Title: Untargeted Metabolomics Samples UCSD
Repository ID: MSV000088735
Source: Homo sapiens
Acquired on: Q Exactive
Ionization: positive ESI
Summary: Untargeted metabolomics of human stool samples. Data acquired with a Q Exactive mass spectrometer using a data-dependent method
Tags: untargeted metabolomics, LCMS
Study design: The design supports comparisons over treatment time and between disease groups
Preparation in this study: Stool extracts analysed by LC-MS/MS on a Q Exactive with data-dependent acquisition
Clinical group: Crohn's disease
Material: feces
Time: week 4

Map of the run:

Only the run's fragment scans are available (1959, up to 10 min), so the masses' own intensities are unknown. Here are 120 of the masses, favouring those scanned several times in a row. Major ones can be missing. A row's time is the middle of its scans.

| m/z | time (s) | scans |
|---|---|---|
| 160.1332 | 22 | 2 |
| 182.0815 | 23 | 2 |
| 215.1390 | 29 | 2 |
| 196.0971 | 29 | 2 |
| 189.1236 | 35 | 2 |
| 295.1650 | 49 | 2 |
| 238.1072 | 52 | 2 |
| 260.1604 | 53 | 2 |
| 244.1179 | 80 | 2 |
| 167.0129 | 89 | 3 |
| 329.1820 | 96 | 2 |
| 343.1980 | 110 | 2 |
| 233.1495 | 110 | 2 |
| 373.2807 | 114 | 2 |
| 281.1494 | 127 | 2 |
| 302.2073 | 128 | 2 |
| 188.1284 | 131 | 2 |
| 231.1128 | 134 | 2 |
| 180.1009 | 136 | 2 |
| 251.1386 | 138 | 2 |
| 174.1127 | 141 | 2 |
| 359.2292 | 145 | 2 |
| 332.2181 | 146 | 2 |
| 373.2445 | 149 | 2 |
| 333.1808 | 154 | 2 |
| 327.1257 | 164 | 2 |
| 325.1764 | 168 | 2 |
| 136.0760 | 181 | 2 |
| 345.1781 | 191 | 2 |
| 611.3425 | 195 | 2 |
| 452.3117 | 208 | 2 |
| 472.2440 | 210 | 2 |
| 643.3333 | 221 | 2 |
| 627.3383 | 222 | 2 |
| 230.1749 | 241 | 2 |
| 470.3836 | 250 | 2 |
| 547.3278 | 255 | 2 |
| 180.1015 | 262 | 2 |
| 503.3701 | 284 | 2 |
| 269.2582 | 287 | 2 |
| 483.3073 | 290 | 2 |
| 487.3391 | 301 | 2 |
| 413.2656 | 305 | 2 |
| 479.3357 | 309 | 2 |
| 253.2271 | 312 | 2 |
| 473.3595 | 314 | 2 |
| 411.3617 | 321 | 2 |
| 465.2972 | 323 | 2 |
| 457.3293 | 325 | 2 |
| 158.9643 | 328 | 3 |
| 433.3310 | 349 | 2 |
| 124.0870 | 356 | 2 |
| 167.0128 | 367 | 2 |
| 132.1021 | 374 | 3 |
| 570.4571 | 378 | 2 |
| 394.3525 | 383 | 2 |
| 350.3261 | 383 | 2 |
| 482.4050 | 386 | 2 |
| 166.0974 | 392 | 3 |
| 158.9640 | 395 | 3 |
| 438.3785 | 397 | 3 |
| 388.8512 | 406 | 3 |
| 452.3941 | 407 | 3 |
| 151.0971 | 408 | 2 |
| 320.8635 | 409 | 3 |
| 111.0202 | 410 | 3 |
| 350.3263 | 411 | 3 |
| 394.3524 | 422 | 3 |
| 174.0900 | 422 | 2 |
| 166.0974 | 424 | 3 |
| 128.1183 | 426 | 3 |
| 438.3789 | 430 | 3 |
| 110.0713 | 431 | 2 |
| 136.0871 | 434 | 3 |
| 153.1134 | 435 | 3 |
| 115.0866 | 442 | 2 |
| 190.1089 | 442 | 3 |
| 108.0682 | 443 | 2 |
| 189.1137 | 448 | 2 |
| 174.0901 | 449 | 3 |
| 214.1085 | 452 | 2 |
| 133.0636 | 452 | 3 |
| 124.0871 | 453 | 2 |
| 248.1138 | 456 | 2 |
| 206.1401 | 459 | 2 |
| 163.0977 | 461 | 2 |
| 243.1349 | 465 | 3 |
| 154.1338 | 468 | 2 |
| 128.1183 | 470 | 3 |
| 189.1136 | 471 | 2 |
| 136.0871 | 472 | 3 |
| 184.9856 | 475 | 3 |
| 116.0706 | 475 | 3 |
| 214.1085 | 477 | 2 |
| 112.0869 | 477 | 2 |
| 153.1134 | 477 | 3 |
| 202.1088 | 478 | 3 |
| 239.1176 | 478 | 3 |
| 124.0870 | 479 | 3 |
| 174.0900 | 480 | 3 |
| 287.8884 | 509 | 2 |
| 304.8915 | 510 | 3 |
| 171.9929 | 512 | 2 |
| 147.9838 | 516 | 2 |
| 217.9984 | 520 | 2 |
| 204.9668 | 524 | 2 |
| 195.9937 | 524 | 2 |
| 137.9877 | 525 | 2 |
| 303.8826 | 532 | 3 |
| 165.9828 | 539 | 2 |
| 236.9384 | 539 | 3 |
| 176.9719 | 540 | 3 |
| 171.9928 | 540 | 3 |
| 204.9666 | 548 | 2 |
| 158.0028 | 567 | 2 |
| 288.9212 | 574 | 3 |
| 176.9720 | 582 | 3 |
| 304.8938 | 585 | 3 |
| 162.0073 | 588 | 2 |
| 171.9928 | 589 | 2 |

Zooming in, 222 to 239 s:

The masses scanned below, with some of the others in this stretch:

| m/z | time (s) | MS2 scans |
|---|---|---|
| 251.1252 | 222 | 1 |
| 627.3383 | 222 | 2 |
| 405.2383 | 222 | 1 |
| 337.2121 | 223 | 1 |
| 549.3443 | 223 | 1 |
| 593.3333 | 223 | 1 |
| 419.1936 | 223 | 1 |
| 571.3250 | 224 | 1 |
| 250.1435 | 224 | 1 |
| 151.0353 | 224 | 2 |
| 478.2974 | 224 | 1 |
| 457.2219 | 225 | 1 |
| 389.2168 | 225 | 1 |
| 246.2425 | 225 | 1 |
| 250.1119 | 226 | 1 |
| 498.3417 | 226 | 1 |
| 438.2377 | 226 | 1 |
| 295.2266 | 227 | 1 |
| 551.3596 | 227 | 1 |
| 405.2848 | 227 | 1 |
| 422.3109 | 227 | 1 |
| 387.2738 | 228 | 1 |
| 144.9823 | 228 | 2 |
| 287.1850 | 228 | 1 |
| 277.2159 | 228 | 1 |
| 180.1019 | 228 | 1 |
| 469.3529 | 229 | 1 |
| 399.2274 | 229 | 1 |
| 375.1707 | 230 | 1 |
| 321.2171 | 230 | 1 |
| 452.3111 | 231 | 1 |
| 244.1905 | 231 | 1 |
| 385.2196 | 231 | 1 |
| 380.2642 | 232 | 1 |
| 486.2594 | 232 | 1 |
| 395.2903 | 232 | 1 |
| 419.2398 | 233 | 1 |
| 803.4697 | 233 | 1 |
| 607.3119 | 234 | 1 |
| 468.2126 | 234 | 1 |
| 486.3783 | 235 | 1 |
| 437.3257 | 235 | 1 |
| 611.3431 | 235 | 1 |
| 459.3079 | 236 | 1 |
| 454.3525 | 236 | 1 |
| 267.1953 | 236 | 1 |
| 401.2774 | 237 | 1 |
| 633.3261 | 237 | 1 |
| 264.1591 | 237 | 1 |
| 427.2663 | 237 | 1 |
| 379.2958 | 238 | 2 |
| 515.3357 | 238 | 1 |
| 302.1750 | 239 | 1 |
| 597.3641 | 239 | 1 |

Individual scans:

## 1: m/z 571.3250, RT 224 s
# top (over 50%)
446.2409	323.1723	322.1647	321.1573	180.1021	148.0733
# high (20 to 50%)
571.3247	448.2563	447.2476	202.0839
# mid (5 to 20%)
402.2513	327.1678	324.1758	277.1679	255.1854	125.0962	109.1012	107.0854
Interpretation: Tentative composition C32H44N4NaO4+.
Fragment ions:
  571.3247 C32H44N4NaO4+ precursor
  448.2563 C25H35N3NaO3+
  446.2409 C25H33N3NaO3+
  402.2513 C24H33N3NaO+
  327.1678 C17H24N2NaO3+
  321.1573 C18H22N2NaO2+
  277.1679 C17H22N2Na+
  255.1854 C17H23N2+
  202.0839 C10H13NNaO2+
  180.1021 C10H14NO2+
  148.0733 C7H11NNaO+
  125.0962 C8H13O+
  109.1012 C8H13+
  107.0854 C8H11+

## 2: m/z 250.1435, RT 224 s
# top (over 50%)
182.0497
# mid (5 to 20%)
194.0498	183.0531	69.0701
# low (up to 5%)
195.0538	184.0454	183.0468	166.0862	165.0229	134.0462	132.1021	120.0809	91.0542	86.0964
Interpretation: The ion is C14H20NO3+. A better scan would help confirm this. Some main peaks are unassigned, so the spectrum may be mixed.

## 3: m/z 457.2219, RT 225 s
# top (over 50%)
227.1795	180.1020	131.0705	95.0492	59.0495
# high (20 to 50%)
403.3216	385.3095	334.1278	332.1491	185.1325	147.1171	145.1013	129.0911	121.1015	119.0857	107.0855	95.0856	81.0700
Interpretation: The ion is C26H33O7+.
Fragment ions:
  227.1795 C17H23+
  185.1325 C14H17+
  147.1171 C11H15+
  145.1013 C11H13+
  131.0705 C6H11O3+
  129.0911 C7H13O2+
  121.1015 C9H13+
  119.0857 C9H11+
  107.0855 C8H11+
  95.0856 C7H11+
  95.0492 C6H7O+
  81.0700 C6H9+
  59.0495 C3H7O+

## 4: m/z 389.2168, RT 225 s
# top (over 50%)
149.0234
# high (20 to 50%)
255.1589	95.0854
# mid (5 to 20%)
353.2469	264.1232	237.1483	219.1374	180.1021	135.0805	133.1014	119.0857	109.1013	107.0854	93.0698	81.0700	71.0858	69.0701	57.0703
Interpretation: Tentative composition C19H33O8+.
Fragment ions:
  255.1589 C14H23O4+
  237.1483 C14H21O3+
  149.0234 C8H5O3+
  135.0805 C9H11O+
  133.1014 C10H13+
  119.0857 C9H11+
  109.1013 C8H13+
  107.0854 C8H11+
  95.0854 C7H11+
  93.0698 C7H9+
  81.0700 C6H9+
  71.0858 C5H11+
  69.0701 C5H9+
  57.0703 C4H9+

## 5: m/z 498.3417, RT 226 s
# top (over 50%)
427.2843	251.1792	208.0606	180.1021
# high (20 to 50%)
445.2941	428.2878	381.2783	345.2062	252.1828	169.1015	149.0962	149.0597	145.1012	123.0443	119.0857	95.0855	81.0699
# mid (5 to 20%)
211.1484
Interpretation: Tentative composition C27H48NO7+. Class: Steroids and steroid derivatives.
Fragment ions:
  445.2941 C27H41O5+ (2 H2O + NH3 lost)
  427.2843 C27H39O4+
  381.2783 C26H37O2+
  251.1792 C19H23+
  211.1484 C16H19+
  208.0606 C10H10NO4+
  180.1021 C10H14NO2+
  169.1015 C13H13+
  149.0962 C10H13O+
  149.0597 C9H9O2+
  145.1012 C11H13+
  123.0443 C7H7O2+
  119.0857 C9H11+
  95.0855 C7H11+
  81.0699 C6H9+

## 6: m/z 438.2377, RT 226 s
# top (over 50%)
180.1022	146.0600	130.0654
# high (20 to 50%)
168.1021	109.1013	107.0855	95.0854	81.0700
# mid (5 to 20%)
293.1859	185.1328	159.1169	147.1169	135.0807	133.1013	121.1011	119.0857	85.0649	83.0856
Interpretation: Likely formula C25H31N3O4 ([M+H]+, ion C25H32N3O4+). A better scan would help confirm this.
Fragment ions:
  293.1859 C16H25N2O3+
  185.1328 C14H17+
  180.1022 C10H14NO2+
  168.1021 C9H14NO2+
  159.1169 C12H15+
  147.1169 C11H15+
  146.0600 C9H8NO+
  135.0807 C9H11O+
  133.1013 C10H13+
  130.0654 C9H8N+
  121.1011 C9H13+
  119.0857 C9H11+
  109.1013 C8H13+
  107.0855 C8H11+
  95.0854 C7H11+
  85.0649 C5H9O+
  83.0856 C6H11+
  81.0700 C6H9+

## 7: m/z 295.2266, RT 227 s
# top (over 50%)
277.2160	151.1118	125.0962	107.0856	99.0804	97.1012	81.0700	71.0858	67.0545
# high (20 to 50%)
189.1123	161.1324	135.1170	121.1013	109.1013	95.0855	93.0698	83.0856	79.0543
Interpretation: The ion is C18H31O3+.
Fragment ions:
  277.2160 C18H29O2+ (H2O lost)
  161.1324 C12H17+
  151.1118 C10H15O+
  135.1170 C10H15+
  125.0962 C8H13O+
  121.1013 C9H13+
  109.1013 C8H13+
  107.0856 C8H11+
  99.0804 C6H11O+
  97.1012 C7H13+
  95.0855 C7H11+
  93.0698 C7H9+
  83.0856 C6H11+
  81.0700 C6H9+
  79.0543 C6H7+
  71.0858 C5H11+
  67.0545 C5H7+

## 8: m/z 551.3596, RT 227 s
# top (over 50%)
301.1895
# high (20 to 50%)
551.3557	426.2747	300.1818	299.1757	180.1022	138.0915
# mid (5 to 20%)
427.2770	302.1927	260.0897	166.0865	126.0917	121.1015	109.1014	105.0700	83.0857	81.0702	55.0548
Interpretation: Fragments with one fitting formula: 166.0865 C9H12NO2+, 138.0915 C8H12NO+, 126.0917 C7H12NO+, 121.1015 C9H13+, 109.1014 C8H13+, 105.0700 C8H9+, 83.0857 C6H11+, 81.0702 C6H9+, 55.0548 C4H7+.

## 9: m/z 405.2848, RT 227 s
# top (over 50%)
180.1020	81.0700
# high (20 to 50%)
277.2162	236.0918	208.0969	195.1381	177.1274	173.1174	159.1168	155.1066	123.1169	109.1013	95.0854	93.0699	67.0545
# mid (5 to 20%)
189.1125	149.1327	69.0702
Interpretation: The ion is C21H41O7+. This ion alone may not settle the call.
Fragment ions:
  277.2162 C18H29O2+
  195.1381 C12H19O2+
  189.1125 C9H17O4+
  177.1274 C12H17O+
  173.1174 C9H17O3+
  159.1168 C12H15+
  155.1066 C9H15O2+
  149.1327 C11H17+
  123.1169 C9H15+
  109.1013 C8H13+
  95.0854 C7H11+
  93.0699 C7H9+
  81.0700 C6H9+
  69.0702 C5H9+
  67.0545 C5H7+

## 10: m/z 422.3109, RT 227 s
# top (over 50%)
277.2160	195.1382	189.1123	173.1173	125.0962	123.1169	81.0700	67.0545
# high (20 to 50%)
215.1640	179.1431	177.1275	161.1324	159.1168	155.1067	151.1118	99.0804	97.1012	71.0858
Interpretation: Probably MG 18:1;O3, C21H40O7, as [M+NH4]+.
Fragment ions:
  277.2160 C18H29O2+
  215.1640 C12H23O3+
  195.1382 C12H19O2+
  189.1123 C9H17O4+
  179.1431 C12H19O+
  177.1275 C12H17O+
  173.1173 C9H17O3+
  161.1324 C12H17+
  159.1168 C12H15+
  155.1067 C9H15O2+
  151.1118 C10H15O+
  125.0962 C8H13O+
  123.1169 C9H15+
  99.0804 C6H11O+
  97.1012 C7H13+
  81.0700 C6H9+
  71.0858 C5H11+
  67.0545 C5H7+

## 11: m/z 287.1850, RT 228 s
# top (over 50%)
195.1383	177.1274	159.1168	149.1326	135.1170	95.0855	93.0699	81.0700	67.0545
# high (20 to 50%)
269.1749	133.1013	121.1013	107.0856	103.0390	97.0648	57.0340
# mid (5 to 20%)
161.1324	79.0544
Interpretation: The ion is C15H27O5+.
Fragment ions:
  269.1749 C15H25O4+ (H2O lost)
  195.1383 C12H19O2+ (C3H8O3 lost)
  177.1274 C12H17O+
  161.1324 C12H17+
  159.1168 C12H15+
  149.1326 C11H17+
  135.1170 C10H15+
  133.1013 C10H13+
  121.1013 C9H13+
  107.0856 C8H11+
  103.0390 C4H7O3+
  97.0648 C6H9O+
  95.0855 C7H11+
  93.0699 C7H9+
  81.0700 C6H9+
  79.0544 C6H7+
  67.0545 C5H7+
  57.0340 C3H5O+

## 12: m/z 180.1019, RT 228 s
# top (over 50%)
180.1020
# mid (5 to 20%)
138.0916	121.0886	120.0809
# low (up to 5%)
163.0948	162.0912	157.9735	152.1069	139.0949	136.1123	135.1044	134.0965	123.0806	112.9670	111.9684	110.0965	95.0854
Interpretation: The ion is C10H14NO2+. May be an in-source fragment.
Fragment ions:
  180.1020 C10H14NO2+ precursor
  162.0912 C10H12NO+ (H2O lost)
  152.1069 C9H14NO+ (CO lost)
  138.0916 C8H12NO+ (C2H2O lost)
  136.1123 C9H14N+ (CO2 lost)
  134.0965 C9H12N+ (CH2O2 lost)
  123.0806 C8H11O+ (C2H3NO lost)
  121.0886 C8H11N+•
  120.0809 C8H10N+ (C2H4O2 lost)
  110.0965 C7H12N+ (C3H2O2 lost)
  95.0854 C7H11+ (C3H3NO2 lost)

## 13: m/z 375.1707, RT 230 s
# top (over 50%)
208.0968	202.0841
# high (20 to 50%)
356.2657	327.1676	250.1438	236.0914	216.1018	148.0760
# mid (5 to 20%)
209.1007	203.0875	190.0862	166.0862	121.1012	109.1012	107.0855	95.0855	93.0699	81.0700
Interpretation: Precursor loses CH4S to 327.1676. Fragments with one fitting formula: 121.1012 C9H13+, 109.1012 C8H13+, 107.0855 C8H11+, 95.0855 C7H11+, 93.0699 C7H9+, 81.0700 C6H9+.

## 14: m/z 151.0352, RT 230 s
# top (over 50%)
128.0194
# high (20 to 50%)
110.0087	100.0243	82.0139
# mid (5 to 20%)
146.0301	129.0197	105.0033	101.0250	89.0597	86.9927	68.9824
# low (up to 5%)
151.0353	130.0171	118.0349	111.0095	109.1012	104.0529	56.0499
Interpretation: Reads as magnesium adduct ion (MgC5H7N2O2+).

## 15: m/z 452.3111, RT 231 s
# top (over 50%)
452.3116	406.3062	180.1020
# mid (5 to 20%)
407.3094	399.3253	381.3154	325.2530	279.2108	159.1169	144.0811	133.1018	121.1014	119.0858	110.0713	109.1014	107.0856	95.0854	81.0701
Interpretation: Likely formula C24H41N3O5 ([M+H]+, ion C24H42N3O5+). A better scan would help confirm this.
Candidates for C24H41N3O5 [M+H]+, with the chance of each:
  O=C(O)CCCCCCCCCCCCCCCCC(=O)NC(Cc1cnc[nH]1)C(=O)O (in silico): 0.13
  none of these: 0.87
Fragment ions:
  452.3116 C24H42N3O5+ precursor
  406.3062 C23H40N3O3+ (CH2O2 lost)
  325.2530 C23H33O+
  279.2108 C21H27+
  180.1020 C10H14NO2+
  159.1169 C12H15+
  144.0811 C10H10N+
  133.1018 C10H13+
  121.1014 C9H13+
  119.0858 C9H11+
  110.0713 C5H8N3+
  109.1014 C8H13+
  107.0856 C8H11+
  95.0854 C7H11+
  81.0701 C6H9+

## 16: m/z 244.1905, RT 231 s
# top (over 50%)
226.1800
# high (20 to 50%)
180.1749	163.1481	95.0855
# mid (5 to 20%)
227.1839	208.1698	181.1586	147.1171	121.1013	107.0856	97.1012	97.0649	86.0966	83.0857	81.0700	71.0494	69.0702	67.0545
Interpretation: Likely formula C13H25NO3 ([M+H]+, ion C13H26NO3+). Class: Fatty Acyls.
Candidates for C13H25NO3 [M+H]+, with the chance of each:
  13-amino-13-oxotridecanoic acid, NC(=O)CCCCCCCCCCCC(=O)O (in silico): 0.21
  none of these: 0.79
Fragment ions:
  226.1800 C13H24NO2+ (H2O lost)
  208.1698 C13H22NO+ (2 H2O lost)
  181.1586 C12H21O+ (CH5NO2 lost)
  180.1749 C12H22N+ (CH2O2 + H2O lost)
  163.1481 C12H19+
  147.1171 C11H15+
  121.1013 C9H13+
  107.0856 C8H11+
  97.1012 C7H13+
  97.0649 C6H9O+
  95.0855 C7H11+
  86.0966 C5H12N+
  83.0857 C6H11+
  81.0700 C6H9+
  71.0494 C4H7O+
  69.0702 C5H9+
  67.0545 C5H7+

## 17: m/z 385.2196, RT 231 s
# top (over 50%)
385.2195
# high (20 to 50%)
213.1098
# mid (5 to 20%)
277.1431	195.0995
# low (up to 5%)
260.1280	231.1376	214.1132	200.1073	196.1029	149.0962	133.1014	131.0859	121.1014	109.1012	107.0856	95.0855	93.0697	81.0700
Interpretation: Likely formula C18H34O7 ([M+Na]+, ion C18H34NaO7+).
Fragment ions:
  385.2195 C18H34NaO7+ precursor
  213.1098 C9H18NaO4+
  195.0995 C9H16NaO3+
  95.0855 C7H11+
  93.0697 C7H9+

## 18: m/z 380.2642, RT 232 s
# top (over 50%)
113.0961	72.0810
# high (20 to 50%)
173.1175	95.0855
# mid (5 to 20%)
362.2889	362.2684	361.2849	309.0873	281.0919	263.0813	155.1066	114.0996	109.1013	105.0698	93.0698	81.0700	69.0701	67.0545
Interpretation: Elutes with scan 17, and the two masses fit one molecule, C18H34O7, as [M+Na]+ there and [M+NH4]+ here. That would make the ion C18H38NO7+.
Fragment ions:
  173.1175 C9H17O3+
  155.1066 C9H15O2+
  113.0961 C7H13O+
  109.1013 C8H13+
  105.0698 C8H9+
  95.0855 C7H11+
  93.0698 C7H9+
  81.0700 C6H9+
  69.0701 C5H9+
  67.0545 C5H7+

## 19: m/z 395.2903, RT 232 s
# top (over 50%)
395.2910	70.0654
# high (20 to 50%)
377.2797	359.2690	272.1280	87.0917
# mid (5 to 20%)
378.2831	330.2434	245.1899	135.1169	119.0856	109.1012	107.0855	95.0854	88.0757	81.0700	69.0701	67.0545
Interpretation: Likely formula C22H38N2O4 ([M+H]+, ion C22H39N2O4+).
Fragment ions:
  395.2910 C22H39N2O4+ precursor
  377.2797 C22H37N2O3+ (H2O lost)
  359.2690 C22H35N2O2+ (2 H2O lost)
  330.2434 C21H32NO2+
  245.1899 C17H25O+
  135.1169 C10H15+
  119.0856 C9H11+
  109.1012 C8H13+
  107.0855 C8H11+
  95.0854 C7H11+
  88.0757 C4H10NO+
  87.0917 C4H11N2+
  81.0700 C6H9+
  70.0654 C4H8N+
  69.0701 C5H9+
  67.0545 C5H7+

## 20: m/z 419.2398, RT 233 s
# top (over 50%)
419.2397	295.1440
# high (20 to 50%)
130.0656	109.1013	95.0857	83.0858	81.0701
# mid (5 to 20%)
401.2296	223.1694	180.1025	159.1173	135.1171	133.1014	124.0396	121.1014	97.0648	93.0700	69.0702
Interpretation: Candidate ion formulas, none certain: C19H35N2O8+ 0.10. Precursor loses H2O to 401.2296. Fragments with one fitting formula: 159.1173 C12H15+, 135.1171 C10H15+, 133.1014 C10H13+, 130.0656 C9H8N+, 124.0396 C6H6NO2+, 121.1014 C9H13+, 109.1013 C8H13+, 97.0648 C6H9O+, 95.0857 C7H11+, 93.0700 C7H9+, 83.0858 C6H11+, 81.0701 C6H9+, 69.0702 C5H9+. Often a marker: 130.0656 (indole methylene); isomers are possible.

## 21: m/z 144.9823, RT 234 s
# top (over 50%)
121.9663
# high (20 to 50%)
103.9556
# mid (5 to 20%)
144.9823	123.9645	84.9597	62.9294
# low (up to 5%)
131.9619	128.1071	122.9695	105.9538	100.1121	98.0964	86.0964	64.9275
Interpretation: Likely inorganic or metal-containing ion.

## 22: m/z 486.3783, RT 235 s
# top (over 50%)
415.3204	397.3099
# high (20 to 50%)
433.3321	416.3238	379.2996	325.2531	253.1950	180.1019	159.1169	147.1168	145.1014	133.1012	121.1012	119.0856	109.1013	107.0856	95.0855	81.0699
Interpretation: The ion is C27H52NO6+.
Fragment ions:
  433.3321 C27H45O4+ (2 H2O + NH3 lost)
  415.3204 C27H43O3+
  397.3099 C27H41O2+
  253.1950 C19H25+
  180.1019 C10H14NO2+
  159.1169 C12H15+
  147.1168 C11H15+
  145.1014 C11H13+
  133.1012 C10H13+
  121.1012 C9H13+
  119.0856 C9H11+
  109.1013 C8H13+
  107.0856 C8H11+
  95.0855 C7H11+
  81.0699 C6H9+

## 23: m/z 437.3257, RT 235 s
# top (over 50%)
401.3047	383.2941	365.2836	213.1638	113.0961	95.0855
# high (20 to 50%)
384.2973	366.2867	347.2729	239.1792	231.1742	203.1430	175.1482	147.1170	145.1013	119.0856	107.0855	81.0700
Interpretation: Level 3: related to the [M+H-H2O]+ ion of 5beta-Bufol, CC(CCCC(C)(O)CO)C1CCC2C3C(O)CC4CC(O)CCC4(C)C3CC(O)C12C, with +O -CH2 (+1.9793 Da). Ion formula C26H45O5+. The link is tentative.
Fragment ions:
  401.3047 C26H41O3+ (2 H2O lost)
  383.2941 C26H39O2+ (3 H2O lost)
  365.2836 C26H37O+
  239.1792 C18H23+
  231.1742 C16H23O+
  213.1638 C16H21+
  203.1430 C14H19O+
  175.1482 C13H19+
  147.1170 C11H15+
  145.1013 C11H13+
  119.0856 C9H11+
  107.0855 C8H11+
  95.0855 C7H11+

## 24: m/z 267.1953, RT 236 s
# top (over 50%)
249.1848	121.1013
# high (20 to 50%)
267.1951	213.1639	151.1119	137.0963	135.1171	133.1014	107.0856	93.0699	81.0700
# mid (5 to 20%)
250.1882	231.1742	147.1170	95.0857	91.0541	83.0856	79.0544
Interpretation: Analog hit: FA 18:2;O3 | [M+H-2H2O]+ | delta -26.0157 | -C2H2. Ion formula C16H27O3+. The scaffold is a hypothesis.
Fragment ions:
  267.1951 C16H27O3+ precursor
  249.1848 C16H25O2+ (H2O lost)
  231.1742 C16H23O+ (2 H2O lost)
  213.1639 C16H21+ (3 H2O lost)
  151.1119 C10H15O+
  147.1170 C11H15+
  137.0963 C9H13O+
  135.1171 C10H15+
  133.1014 C10H13+
  121.1013 C9H13+
  107.0856 C8H11+
  95.0857 C7H11+
  93.0699 C7H9+
  91.0541 C7H7+
  83.0856 C6H11+
  81.0700 C6H9+
  79.0544 C6H7+

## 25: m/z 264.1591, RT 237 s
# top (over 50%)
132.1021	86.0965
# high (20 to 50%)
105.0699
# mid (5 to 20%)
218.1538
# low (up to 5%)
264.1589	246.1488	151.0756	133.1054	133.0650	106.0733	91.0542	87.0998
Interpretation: Likely formula C15H21NO3 ([M+H]+, ion C15H22NO3+). Class: Carboxylic acids and derivatives.
Fragment ions:
  264.1589 C15H22NO3+ precursor
  218.1538 C14H20NO+ (CH2O2 lost)
  132.1021 C6H14NO2+
  105.0699 C8H9+
  86.0965 C5H12N+

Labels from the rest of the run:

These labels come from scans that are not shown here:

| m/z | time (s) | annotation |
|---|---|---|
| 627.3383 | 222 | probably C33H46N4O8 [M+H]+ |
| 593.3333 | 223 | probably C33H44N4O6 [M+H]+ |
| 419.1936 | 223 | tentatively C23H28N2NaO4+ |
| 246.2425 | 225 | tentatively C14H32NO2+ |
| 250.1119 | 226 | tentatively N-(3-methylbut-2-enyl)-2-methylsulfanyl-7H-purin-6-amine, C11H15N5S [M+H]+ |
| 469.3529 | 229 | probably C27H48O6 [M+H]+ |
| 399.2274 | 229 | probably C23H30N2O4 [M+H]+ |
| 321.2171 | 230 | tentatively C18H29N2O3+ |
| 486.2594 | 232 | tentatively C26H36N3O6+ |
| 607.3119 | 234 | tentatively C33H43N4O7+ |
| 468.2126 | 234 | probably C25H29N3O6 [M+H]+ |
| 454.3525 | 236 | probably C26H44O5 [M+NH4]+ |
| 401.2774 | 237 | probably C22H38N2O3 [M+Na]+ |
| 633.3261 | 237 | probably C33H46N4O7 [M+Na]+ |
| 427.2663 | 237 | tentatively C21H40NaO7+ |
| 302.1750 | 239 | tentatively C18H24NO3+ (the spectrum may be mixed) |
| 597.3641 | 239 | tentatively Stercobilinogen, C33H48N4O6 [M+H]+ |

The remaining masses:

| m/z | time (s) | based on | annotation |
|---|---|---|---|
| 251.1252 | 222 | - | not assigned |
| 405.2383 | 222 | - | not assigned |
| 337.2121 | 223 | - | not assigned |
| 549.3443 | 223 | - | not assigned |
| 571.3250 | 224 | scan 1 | tentatively C32H44N4NaO4+ |
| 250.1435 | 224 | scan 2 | probably C14H20NO3+ (the spectrum may be mixed) |
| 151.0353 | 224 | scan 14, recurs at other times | probably a magnesium adduct ion (perhaps background, or a peak's tail) |
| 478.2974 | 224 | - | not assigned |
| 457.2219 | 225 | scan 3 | C26H33O7+ |
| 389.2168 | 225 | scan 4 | tentatively C19H33O8+ |
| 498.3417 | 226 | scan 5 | tentatively C27H48NO7+ |
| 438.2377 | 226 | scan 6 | probably C25H31N3O4 [M+H]+ |
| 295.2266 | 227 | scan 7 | C18H31O3+ |
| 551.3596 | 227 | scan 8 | not assigned |
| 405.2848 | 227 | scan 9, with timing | probably [M+H]+ of the molecule that gives 422.3109 (likely MG 18:1;O3) |
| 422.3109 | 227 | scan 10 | likely MG 18:1;O3, C21H40O7 [M+NH4]+ |
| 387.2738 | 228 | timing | probably [M+H-H2O]+ of the molecule that gives 422.3109 (likely MG 18:1;O3) |
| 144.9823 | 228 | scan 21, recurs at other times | probably an inorganic or metal-containing ion (perhaps background, or a peak's tail) |
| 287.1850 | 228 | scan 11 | C15H27O5+ |
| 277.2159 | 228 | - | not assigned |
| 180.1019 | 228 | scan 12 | C10H14NO2+ |
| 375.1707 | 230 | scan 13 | not assigned |
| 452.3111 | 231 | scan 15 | probably C24H41N3O5 [M+H]+ |
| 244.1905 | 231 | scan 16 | probably C13H25NO3 [M+H]+ |
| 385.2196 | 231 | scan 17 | probably C18H34O7 [M+Na]+ |
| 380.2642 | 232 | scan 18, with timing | probably [M+NH4]+ of the molecule that gives 385.2196 (C18H34O7) |
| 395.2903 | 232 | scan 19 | probably C22H38N2O4 [M+H]+ |
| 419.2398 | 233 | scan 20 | not assigned |
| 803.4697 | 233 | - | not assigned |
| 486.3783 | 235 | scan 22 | C27H52NO6+ |
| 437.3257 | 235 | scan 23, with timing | probably [M+H]+ of the molecule that gives 454.3525 (C26H44O5) |
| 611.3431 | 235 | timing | probably [M+H]+ of the molecule that gives 633.3261 (C33H46N4O7) |
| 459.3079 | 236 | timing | probably [M+Na]+ of the molecule that gives 454.3525 (C26H44O5) |
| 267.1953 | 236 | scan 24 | C16H27O3+ |
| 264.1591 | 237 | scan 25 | probably C15H21NO3 [M+H]+ |
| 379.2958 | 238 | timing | probably [M+H]+ of the molecule that gives 401.2774 (C22H38N2O3) |
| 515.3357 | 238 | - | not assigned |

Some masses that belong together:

- At 227 s, 3 masses probably come from one molecule, likely MG 18:1;O3 (C21H40O7): 422.3109 [M+NH4]+, 405.2848 [M+H]+ and 387.2738 [M+H-H2O]+.
- At 231 s, 2 masses probably come from one molecule, C18H34O7: 385.2196 [M+Na]+ and 380.2642 [M+NH4]+.
- At 236 s, 3 masses probably come from one molecule, C26H44O5: 454.3525 [M+NH4]+, 437.3257 [M+H]+ and 459.3079 [M+Na]+.
- At 237 s, 2 masses probably come from one molecule, C22H38N2O3: 401.2774 [M+Na]+ and 379.2958 [M+H]+.
- At 237 s, 2 masses probably come from one molecule, C33H46N4O7: 633.3261 [M+Na]+ and 611.3431 [M+H]+.